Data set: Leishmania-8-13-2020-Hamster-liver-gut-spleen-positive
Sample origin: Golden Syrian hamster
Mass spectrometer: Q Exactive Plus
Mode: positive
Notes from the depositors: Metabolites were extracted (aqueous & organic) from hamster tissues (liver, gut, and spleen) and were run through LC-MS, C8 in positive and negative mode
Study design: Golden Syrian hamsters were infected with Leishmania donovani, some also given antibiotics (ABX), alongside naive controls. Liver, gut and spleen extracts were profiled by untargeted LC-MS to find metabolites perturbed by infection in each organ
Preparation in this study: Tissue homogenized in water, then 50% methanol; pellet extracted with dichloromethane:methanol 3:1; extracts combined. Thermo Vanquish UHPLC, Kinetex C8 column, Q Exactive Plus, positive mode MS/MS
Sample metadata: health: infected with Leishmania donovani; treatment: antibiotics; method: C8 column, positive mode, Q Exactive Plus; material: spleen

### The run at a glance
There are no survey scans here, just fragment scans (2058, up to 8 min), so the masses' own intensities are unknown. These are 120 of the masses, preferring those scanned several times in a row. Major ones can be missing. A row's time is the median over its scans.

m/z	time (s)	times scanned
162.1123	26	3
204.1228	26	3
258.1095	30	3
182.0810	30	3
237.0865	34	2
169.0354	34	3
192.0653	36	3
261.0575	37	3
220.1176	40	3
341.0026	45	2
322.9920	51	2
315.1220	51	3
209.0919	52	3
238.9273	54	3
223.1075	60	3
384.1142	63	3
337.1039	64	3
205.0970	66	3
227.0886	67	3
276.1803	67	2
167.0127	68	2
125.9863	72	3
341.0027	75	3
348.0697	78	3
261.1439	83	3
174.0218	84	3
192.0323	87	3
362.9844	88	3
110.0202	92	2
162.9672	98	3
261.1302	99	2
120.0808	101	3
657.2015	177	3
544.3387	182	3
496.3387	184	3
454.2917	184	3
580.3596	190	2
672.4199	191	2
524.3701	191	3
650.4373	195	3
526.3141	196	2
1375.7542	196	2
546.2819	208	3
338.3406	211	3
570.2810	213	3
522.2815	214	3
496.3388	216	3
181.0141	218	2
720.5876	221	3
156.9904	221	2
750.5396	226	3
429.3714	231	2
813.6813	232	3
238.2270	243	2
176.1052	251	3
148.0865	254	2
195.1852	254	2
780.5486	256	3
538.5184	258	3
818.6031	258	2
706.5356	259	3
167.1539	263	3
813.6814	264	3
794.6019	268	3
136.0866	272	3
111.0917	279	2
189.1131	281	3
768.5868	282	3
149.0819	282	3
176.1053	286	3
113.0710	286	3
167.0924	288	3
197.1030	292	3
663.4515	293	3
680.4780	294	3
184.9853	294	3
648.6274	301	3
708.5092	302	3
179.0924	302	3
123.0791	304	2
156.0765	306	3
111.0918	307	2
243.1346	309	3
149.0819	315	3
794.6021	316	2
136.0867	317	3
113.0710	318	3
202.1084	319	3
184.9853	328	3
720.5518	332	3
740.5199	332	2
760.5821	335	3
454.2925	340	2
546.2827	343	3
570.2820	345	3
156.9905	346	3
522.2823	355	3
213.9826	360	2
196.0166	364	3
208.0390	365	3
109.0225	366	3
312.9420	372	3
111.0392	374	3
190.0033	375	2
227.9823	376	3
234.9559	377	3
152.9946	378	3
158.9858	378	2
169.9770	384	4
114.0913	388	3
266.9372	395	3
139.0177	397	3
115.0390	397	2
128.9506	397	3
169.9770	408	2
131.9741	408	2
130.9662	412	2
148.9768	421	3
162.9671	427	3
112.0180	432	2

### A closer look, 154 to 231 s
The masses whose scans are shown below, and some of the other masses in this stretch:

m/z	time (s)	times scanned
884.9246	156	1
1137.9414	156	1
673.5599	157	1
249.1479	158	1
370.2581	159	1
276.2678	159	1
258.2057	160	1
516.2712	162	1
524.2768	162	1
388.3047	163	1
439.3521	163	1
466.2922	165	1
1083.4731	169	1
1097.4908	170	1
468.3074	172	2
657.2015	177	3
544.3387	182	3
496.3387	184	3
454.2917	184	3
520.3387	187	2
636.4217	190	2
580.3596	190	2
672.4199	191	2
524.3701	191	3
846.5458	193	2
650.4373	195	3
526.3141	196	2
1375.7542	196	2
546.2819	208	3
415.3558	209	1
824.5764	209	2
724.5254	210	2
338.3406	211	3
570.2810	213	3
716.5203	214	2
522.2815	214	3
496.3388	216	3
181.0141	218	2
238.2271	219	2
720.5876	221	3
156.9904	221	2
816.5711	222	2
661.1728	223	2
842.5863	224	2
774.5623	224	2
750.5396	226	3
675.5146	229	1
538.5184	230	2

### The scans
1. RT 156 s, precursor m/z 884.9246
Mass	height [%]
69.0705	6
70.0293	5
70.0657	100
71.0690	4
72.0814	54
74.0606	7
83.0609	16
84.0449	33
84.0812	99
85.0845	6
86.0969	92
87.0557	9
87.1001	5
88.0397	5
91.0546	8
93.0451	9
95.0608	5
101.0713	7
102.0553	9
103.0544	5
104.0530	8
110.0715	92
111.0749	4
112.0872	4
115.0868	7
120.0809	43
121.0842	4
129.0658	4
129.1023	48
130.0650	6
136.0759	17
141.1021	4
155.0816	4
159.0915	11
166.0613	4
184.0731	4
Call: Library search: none. No formula scored well. Small ions: 159.0915 C10H11N2+, 130.0650 C9H8N+, 120.0809 C8H10N+, 115.0868 C5H11N2O+, 110.0715 C5H8N3+, 103.0544 C8H7+, 102.0553 C4H8NO2+, 101.0713 C4H9N2O+, 95.0608 C5H7N2+, 93.0451 C5H5N2+, 91.0546 C7H7+, 87.0557 C3H7N2O+, 86.0969 C5H12N+, 84.0812 C5H10N+, 84.0449 C4H6NO+, 83.0609 C4H7N2+, 74.0606 C3H8NO+, 72.0814 C4H10N+, 70.0657 C4H8N+, 69.0705 C5H9+. Possible markers: 120.0809 (phenylalanine immonium), 110.0715 (histidine immonium), 84.0812 (lysine or pipecolate immonium).

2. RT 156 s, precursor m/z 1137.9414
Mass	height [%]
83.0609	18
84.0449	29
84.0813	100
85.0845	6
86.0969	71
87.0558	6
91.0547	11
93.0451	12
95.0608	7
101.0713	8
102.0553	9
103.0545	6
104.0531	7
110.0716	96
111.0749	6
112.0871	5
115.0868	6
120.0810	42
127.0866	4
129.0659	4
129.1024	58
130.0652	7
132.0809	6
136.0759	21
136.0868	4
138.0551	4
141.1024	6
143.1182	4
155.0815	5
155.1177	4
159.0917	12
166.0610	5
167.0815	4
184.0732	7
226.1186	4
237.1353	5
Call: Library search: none. No formula scored well. Small ions: 159.0917 C10H11N2+, 132.0809 C9H10N+, 130.0652 C9H8N+, 120.0810 C8H10N+, 115.0868 C5H11N2O+, 110.0716 C5H8N3+, 103.0545 C8H7+, 102.0553 C4H8NO2+, 101.0713 C4H9N2O+, 95.0608 C5H7N2+, 93.0451 C5H5N2+, 91.0547 C7H7+, 87.0558 C3H7N2O+, 86.0969 C5H12N+, 84.0813 C5H10N+, 84.0449 C4H6NO+, 83.0609 C4H7N2+. Possible markers: 120.0810 (phenylalanine immonium), 110.0716 (histidine immonium), 84.0813 (lysine or pipecolate immonium).

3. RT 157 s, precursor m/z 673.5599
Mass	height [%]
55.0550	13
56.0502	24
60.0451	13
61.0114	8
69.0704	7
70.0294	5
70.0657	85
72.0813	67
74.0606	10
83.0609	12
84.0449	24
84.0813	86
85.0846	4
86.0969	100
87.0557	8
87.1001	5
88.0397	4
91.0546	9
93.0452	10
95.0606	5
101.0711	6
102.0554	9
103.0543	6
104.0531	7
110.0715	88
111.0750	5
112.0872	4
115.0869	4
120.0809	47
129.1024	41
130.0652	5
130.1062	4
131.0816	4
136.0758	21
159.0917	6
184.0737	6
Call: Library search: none. No formula scored well. Small ions: 159.0917 C10H11N2+, 130.0652 C9H8N+, 120.0809 C8H10N+, 110.0715 C5H8N3+, 103.0543 C8H7+, 102.0554 C4H8NO2+, 101.0711 C4H9N2O+, 93.0452 C5H5N2+, 91.0546 C7H7+, 87.0557 C3H7N2O+, 86.0969 C5H12N+, 84.0813 C5H10N+, 84.0449 C4H6NO+, 83.0609 C4H7N2+, 74.0606 C3H8NO+, 72.0813 C4H10N+, 70.0657 C4H8N+, 69.0704 C5H9+, 60.0451 C2H6NO+, 56.0502 C3H6N+, 55.0550 C4H7+. Possible markers: 120.0809 (phenylalanine immonium), 110.0715 (histidine immonium), 84.0813 (lysine or pipecolate immonium).

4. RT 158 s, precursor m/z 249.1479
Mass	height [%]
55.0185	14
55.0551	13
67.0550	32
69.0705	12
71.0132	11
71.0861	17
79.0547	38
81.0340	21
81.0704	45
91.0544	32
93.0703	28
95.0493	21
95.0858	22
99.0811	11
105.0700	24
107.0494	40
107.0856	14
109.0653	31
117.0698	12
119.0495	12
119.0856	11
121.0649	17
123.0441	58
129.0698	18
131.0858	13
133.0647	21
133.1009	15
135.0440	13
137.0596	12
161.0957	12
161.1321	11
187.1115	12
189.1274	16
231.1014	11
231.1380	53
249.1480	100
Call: Ion formula C15H21O3+; adduct and structure open. Estimated probability 0.99.
Fragment ions:
  55.0185: C3H3O+
  55.0551: C4H7+
  67.0550: C5H7+
  69.0705: C5H9+
  71.0132: C3H3O2+
  71.0861: C5H11+
  79.0547: C6H7+
  81.0340: C5H5O+
  81.0704: C6H9+
  91.0544: C7H7+
  93.0703: C7H9+
  95.0493: C6H7O+
  95.0858: C7H11+
  99.0811: C6H11O+
  105.0700: C8H9+
  107.0494: C7H7O+
  107.0856: C8H11+
  109.0653: C7H9O+
  117.0698: C9H9+
  119.0495: C8H7O+
  119.0856: C9H11+
  121.0649: C8H9O+
  123.0441: C7H7O2+
  129.0698: C10H9+
  131.0858: C10H11+
  133.0647: C9H9O+
  133.1009: C10H13+
  135.0440: C8H7O2+
  137.0596: C8H9O2+
  161.0957: C11H13O+ (C4H8O2 lost)
  161.1321: C12H17+ (C3H4O3 lost)
  187.1115: C13H15O+ (C2H6O2 lost)
  189.1274: C13H17O+ (C2H4O2 lost)
  231.1380: C15H19O2+ (H2O lost)
  249.1480: C15H21O3+ (precursor)

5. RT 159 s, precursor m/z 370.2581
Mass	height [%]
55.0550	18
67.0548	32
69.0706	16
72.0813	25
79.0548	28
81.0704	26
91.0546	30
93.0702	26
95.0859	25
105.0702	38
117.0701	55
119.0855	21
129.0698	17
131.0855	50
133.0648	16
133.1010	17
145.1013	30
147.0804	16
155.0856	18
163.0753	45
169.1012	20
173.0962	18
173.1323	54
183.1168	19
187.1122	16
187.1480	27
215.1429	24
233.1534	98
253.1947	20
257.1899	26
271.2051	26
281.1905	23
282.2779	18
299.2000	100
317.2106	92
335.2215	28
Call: Ion formula C20H36NO5+; adduct and structure open. Estimated probability 1.00. Likely class: Fatty Acyls.
Fragment ions:
  55.0550: C4H7+
  67.0548: C5H7+
  69.0706: C5H9+
  79.0548: C6H7+
  81.0704: C6H9+
  91.0546: C7H7+
  93.0702: C7H9+
  95.0859: C7H11+
  105.0702: C8H9+
  117.0701: C9H9+
  119.0855: C9H11+
  129.0698: C10H9+
  131.0855: C10H11+
  133.0648: C9H9O+
  133.1010: C10H13+
  145.1013: C11H13+
  147.0804: C10H11O+
  155.0856: C12H11+
  163.0753: C10H11O2+
  169.1012: C13H13+
  173.0962: C12H13O+
  173.1323: C13H17+
  183.1168: C14H15+
  187.1122: C13H15O+
  187.1480: C14H19+
  253.1947: C19H25+
  257.1899: C18H25O+
  271.2051: C19H27O+
  281.1905: C20H25O+
  299.2000: C20H27O2+
  317.2106: C20H29O3+ (2 H2O + NH3 lost)
  335.2215: C20H31O4+ (H2O + NH3 lost)

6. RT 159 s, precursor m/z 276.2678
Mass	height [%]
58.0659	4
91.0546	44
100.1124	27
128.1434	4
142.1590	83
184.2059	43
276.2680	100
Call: Ion formula C19H34N+; adduct and structure open. Estimated probability 1.00. Likely class: Benzene and substituted derivatives.
Fragment ions:
  58.0659: C3H8N+
  91.0546: C7H7+
  100.1124: C6H14N+
  128.1434: C8H18N+
  142.1590: C9H20N+
  184.2059: C12H26N+ (C7H8 lost)
  276.2680: C19H34N+ (precursor)

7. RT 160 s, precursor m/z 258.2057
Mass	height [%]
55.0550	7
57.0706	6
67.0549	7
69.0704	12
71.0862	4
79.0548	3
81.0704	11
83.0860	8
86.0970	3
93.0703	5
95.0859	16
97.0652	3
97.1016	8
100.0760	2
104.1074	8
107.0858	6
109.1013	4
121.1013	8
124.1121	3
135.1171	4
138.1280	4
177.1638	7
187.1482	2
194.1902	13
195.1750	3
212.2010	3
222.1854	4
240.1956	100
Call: Likely formula C14H27NO3 ([M+H]+, ion C14H28NO3+). Estimated probability 0.98.
Chance of each structure for C14H27NO3 [M+H]+:
  14-amino-14-oxotetradecanoic acid, NC(=O)CCCCCCCCCCCCC(=O)O (in silico) 0.16
  not listed 0.84
Fragment ions:
  55.0550: C4H7+
  57.0706: C4H9+
  67.0549: C5H7+
  69.0704: C5H9+
  81.0704: C6H9+
  83.0860: C6H11+
  93.0703: C7H9+
  95.0859: C7H11+
  97.1016: C7H13+
  104.1074: C5H14NO+
  107.0858: C8H11+
  121.1013: C9H13+
  135.1171: C10H15+
  177.1638: C13H21+
  194.1902: C13H24N+ (CH2O2 + H2O lost)
  240.1956: C14H26NO2+ (H2O lost)

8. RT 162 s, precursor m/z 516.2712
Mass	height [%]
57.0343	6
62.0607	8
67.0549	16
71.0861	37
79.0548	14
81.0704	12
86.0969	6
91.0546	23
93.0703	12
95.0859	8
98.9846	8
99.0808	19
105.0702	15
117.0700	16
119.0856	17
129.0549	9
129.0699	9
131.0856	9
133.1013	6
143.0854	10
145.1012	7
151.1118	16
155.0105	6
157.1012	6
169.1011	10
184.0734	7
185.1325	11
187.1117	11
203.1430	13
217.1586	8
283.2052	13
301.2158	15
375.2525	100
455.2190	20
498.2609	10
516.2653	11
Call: Ion formula C25H43NO8P+; adduct and structure open. Estimated probability 0.92. Likely class: Glycerophospholipids.
Fragment ions:
  57.0343: C3H5O+
  62.0607: C2H8NO+
  67.0549: C5H7+
  71.0861: C5H11+
  79.0548: C6H7+
  81.0704: C6H9+
  86.0969: C5H12N+
  91.0546: C7H7+
  93.0703: C7H9+
  95.0859: C7H11+
  98.9846: H4O4P+
  99.0808: C6H11O+
  105.0702: C8H9+
  117.0700: C9H9+
  119.0856: C9H11+
  129.0549: C6H9O3+
  129.0699: C10H9+
  131.0856: C10H11+
  133.1013: C10H13+
  143.0854: C11H11+
  145.1012: C11H13+
  151.1118: C10H15O+
  155.0105: C3H8O5P+
  157.1012: C12H13+
  169.1011: C13H13+
  184.0734: C5H15NO4P+
  185.1325: C14H17+
  187.1117: C13H15O+
  203.1430: C14H19O+
  217.1586: C15H21O+
  301.2158: C20H29O2+
  375.2525: C23H35O4+
  455.2190: C23H36O7P+ (C2H7NO lost)
  498.2609: C25H41NO7P+ (H2O lost)

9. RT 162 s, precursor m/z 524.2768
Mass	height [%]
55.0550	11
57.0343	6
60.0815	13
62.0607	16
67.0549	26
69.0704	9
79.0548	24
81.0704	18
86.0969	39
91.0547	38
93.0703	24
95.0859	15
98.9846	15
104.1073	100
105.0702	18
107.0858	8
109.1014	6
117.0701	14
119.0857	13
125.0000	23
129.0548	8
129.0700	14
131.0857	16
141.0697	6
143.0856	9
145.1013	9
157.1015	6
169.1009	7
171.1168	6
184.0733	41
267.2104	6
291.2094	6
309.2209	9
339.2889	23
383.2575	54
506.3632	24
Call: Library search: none. Tentative formulas, best first: C27H43NO7P+ 0.61. The first would be C27H42NO7P as [M+H]+. Under C27H43NO7P+: fragments: 339.2889 C21H39O3+, 291.2094 C15H32O3P+, 184.0733 C5H15NO4P+, 171.1168 C13H15+, 169.1009 C13H13+, 157.1015 C12H13+, 145.1013 C11H13+, 143.0856 C11H11+, 141.0697 C11H9+, 131.0857 C10H11+, 129.0700 C10H9+, 129.0548 C6H9O3+, 125.0000 C2H6O4P+, 119.0857 C9H11+, 117.0701 C9H9+, 109.1014 C8H13+, 107.0858 C8H11+, 105.0702 C8H9+, 104.1073 C5H14NO+, 98.9846 H4O4P+, 95.0859 C7H11+, 93.0703 C7H9+, 91.0547 C7H7+, 86.0969 C5H12N+, 81.0704 C6H9+, 79.0548 C6H7+, 69.0704 C5H9+, 67.0549 C5H7+, 62.0607 C2H8NO+, 60.0815 C3H10N+, 57.0343 C3H5O+, 55.0550 C4H7+.

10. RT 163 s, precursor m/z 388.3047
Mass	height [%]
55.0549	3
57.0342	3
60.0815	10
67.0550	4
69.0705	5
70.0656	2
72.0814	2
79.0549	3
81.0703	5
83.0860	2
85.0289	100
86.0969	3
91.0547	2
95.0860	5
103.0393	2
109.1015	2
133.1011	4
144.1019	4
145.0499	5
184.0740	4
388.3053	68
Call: CAR 14:0;O, C21H41NO5, [M+H]+; acylcarnitine by its class-specific fragments.
Fragment ions:
  60.0815: C3H10N+
  69.0705: C5H9+
  81.0703: C6H9+
  85.0289: C4H5O2+
  95.0860: C7H11+
  144.1019: C7H14NO2+
  145.0499: C6H9O4+
  388.3053: C21H42NO5+ (precursor)

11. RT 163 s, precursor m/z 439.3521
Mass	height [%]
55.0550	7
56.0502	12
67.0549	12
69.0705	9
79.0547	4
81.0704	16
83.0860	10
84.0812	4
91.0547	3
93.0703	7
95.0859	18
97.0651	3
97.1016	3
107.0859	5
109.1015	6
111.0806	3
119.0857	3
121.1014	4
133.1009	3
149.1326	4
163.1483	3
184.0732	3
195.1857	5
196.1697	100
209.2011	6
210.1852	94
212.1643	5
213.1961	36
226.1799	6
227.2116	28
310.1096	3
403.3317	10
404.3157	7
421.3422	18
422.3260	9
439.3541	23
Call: Ion formula C25H47N2O4+; adduct and structure open. Estimated probability 0.94.
Fragment ions:
  55.0550: C4H7+
  56.0502: C3H6N+
  67.0549: C5H7+
  69.0705: C5H9+
  79.0547: C6H7+
  81.0704: C6H9+
  83.0860: C6H11+
  93.0703: C7H9+
  95.0859: C7H11+
  107.0859: C8H11+
  109.1015: C8H13+
  121.1014: C9H13+
  149.1326: C11H17+
  195.1857: C12H23N2+
  196.1697: C12H22NO+
  209.2011: C13H25N2+
  210.1852: C13H24NO+
  212.1643: C12H22NO2+
  213.1961: C12H25N2O+
  226.1799: C13H24NO2+
  227.2116: C13H27N2O+
  403.3317: C25H43N2O2+ (2 H2O lost)
  404.3157: C25H42NO3+ (H2O + NH3 lost)
  421.3422: C25H45N2O3+ (H2O lost)
  422.3260: C25H44NO4+ (NH3 lost)
  439.3541: C25H47N2O4+ (precursor)

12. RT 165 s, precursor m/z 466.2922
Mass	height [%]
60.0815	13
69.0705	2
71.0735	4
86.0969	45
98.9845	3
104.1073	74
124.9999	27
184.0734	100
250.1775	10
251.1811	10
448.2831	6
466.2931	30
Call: [M+H]+ of LPC 14:1, C22H44NO7P (rule-based lipid annotation).
Fragment ions:
  60.0815: C3H10N+
  86.0969: C5H12N+
  104.1073: C5H14NO+
  124.9999: C2H6O4P+
  184.0734: C5H15NO4P+
  251.1811: C19H23+
  448.2831: C22H43NO6P+ (H2O lost)
  466.2931: C22H45NO7P+ (precursor)

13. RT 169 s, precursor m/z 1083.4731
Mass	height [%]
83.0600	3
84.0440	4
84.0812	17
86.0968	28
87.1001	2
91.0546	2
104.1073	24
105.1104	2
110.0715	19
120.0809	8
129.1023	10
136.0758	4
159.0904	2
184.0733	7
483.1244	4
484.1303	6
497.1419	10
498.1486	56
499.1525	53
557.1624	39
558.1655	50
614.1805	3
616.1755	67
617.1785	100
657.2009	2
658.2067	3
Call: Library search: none. No formula scored well. Small ions: 120.0809 C8H10N+, 110.0715 C5H8N3+, 104.1073 C5H14NO+, 86.0968 C5H12N+, 84.0812 C5H10N+. Possible markers: 110.0715 (histidine immonium), 104.1073 (choline), 84.0812 (lysine or pipecolate immonium).

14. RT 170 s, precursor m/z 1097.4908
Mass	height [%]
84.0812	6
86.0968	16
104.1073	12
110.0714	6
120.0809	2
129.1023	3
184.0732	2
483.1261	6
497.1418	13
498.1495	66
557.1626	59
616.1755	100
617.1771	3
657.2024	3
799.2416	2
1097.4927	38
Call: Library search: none. No formula scored well. Small ions: 110.0714 C5H8N3+, 104.1073 C5H14NO+, 86.0968 C5H12N+, 84.0812 C5H10N+.

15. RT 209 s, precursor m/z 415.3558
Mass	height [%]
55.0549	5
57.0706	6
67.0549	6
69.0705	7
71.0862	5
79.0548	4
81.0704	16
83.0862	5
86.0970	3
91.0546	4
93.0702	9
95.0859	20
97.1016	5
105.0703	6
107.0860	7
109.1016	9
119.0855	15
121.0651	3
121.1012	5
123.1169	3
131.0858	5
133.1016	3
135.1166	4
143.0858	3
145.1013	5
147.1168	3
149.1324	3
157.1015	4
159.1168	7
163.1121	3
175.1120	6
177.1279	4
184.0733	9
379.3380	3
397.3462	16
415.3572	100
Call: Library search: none. No formula scored well. Losses from the precursor: H2O to 397.3462, 2 H2O to 379.3380. Small ions: 163.1121 C11H15O+, 159.1168 C12H15+, 157.1015 C12H13+, 149.1324 C11H17+, 147.1168 C11H15+, 145.1013 C11H13+, 143.0858 C11H11+, 135.1166 C10H15+, 133.1016 C10H13+, 131.0858 C10H11+, 123.1169 C9H15+, 121.1012 C9H13+, 121.0651 C8H9O+, 119.0855 C9H11+, 109.1016 C8H13+, 107.0860 C8H11+, 105.0703 C8H9+, 97.1016 C7H13+, 95.0859 C7H11+, 93.0702 C7H9+, 91.0546 C7H7+, 86.0970 C5H12N+, 83.0862 C6H11+, 81.0704 C6H9+, 79.0548 C6H7+, 71.0862 C5H11+, 69.0705 C5H9+, 67.0549 C5H7+, 57.0706 C4H9+, 55.0549 C4H7+. Possible markers: 91.0546 (benzyl or tropylium).

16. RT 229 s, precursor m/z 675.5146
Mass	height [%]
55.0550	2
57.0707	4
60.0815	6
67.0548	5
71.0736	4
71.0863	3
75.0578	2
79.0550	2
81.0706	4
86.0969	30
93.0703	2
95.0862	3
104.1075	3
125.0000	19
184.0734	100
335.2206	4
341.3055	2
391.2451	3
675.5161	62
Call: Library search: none. No formula scored well. Small ions: 86.0969 C5H12N+, 60.0815 C3H10N+.

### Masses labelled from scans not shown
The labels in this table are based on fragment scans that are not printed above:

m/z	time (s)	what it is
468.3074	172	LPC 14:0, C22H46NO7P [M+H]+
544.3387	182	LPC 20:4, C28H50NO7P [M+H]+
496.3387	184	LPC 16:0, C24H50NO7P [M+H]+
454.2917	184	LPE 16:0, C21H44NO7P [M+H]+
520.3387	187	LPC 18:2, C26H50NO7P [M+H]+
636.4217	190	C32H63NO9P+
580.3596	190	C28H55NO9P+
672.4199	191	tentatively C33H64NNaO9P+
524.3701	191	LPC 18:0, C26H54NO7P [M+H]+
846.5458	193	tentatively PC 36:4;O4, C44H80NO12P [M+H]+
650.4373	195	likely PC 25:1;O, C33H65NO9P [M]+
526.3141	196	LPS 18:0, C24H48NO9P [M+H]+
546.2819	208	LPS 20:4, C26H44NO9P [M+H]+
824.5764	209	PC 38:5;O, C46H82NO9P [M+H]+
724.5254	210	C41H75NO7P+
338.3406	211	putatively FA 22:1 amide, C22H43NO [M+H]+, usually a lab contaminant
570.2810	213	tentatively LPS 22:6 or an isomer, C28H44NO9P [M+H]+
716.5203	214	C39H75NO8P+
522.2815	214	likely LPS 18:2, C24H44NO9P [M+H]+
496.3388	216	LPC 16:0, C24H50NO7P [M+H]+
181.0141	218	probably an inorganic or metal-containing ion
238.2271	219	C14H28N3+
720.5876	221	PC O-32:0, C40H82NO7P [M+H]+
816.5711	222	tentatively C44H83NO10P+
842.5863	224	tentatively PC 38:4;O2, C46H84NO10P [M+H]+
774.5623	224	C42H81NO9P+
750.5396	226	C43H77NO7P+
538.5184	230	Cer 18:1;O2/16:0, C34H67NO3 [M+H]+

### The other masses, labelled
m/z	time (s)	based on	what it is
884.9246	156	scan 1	unassigned
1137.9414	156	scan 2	unassigned
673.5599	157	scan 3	unassigned
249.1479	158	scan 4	C15H21O3+
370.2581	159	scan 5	C20H36NO5+
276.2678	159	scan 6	C19H34N+
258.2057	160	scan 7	probably C14H27NO3 [M+H]+
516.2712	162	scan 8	C25H43NO8P+
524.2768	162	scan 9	unassigned
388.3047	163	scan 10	CAR 14:0;O, C21H41NO5 [M+H]+
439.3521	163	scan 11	C25H47N2O4+
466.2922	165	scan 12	LPC 14:1, C22H44NO7P [M+H]+
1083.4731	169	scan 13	unassigned
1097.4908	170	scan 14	unassigned
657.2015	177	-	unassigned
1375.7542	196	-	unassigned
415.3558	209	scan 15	unassigned
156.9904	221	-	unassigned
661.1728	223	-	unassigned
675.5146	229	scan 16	unassigned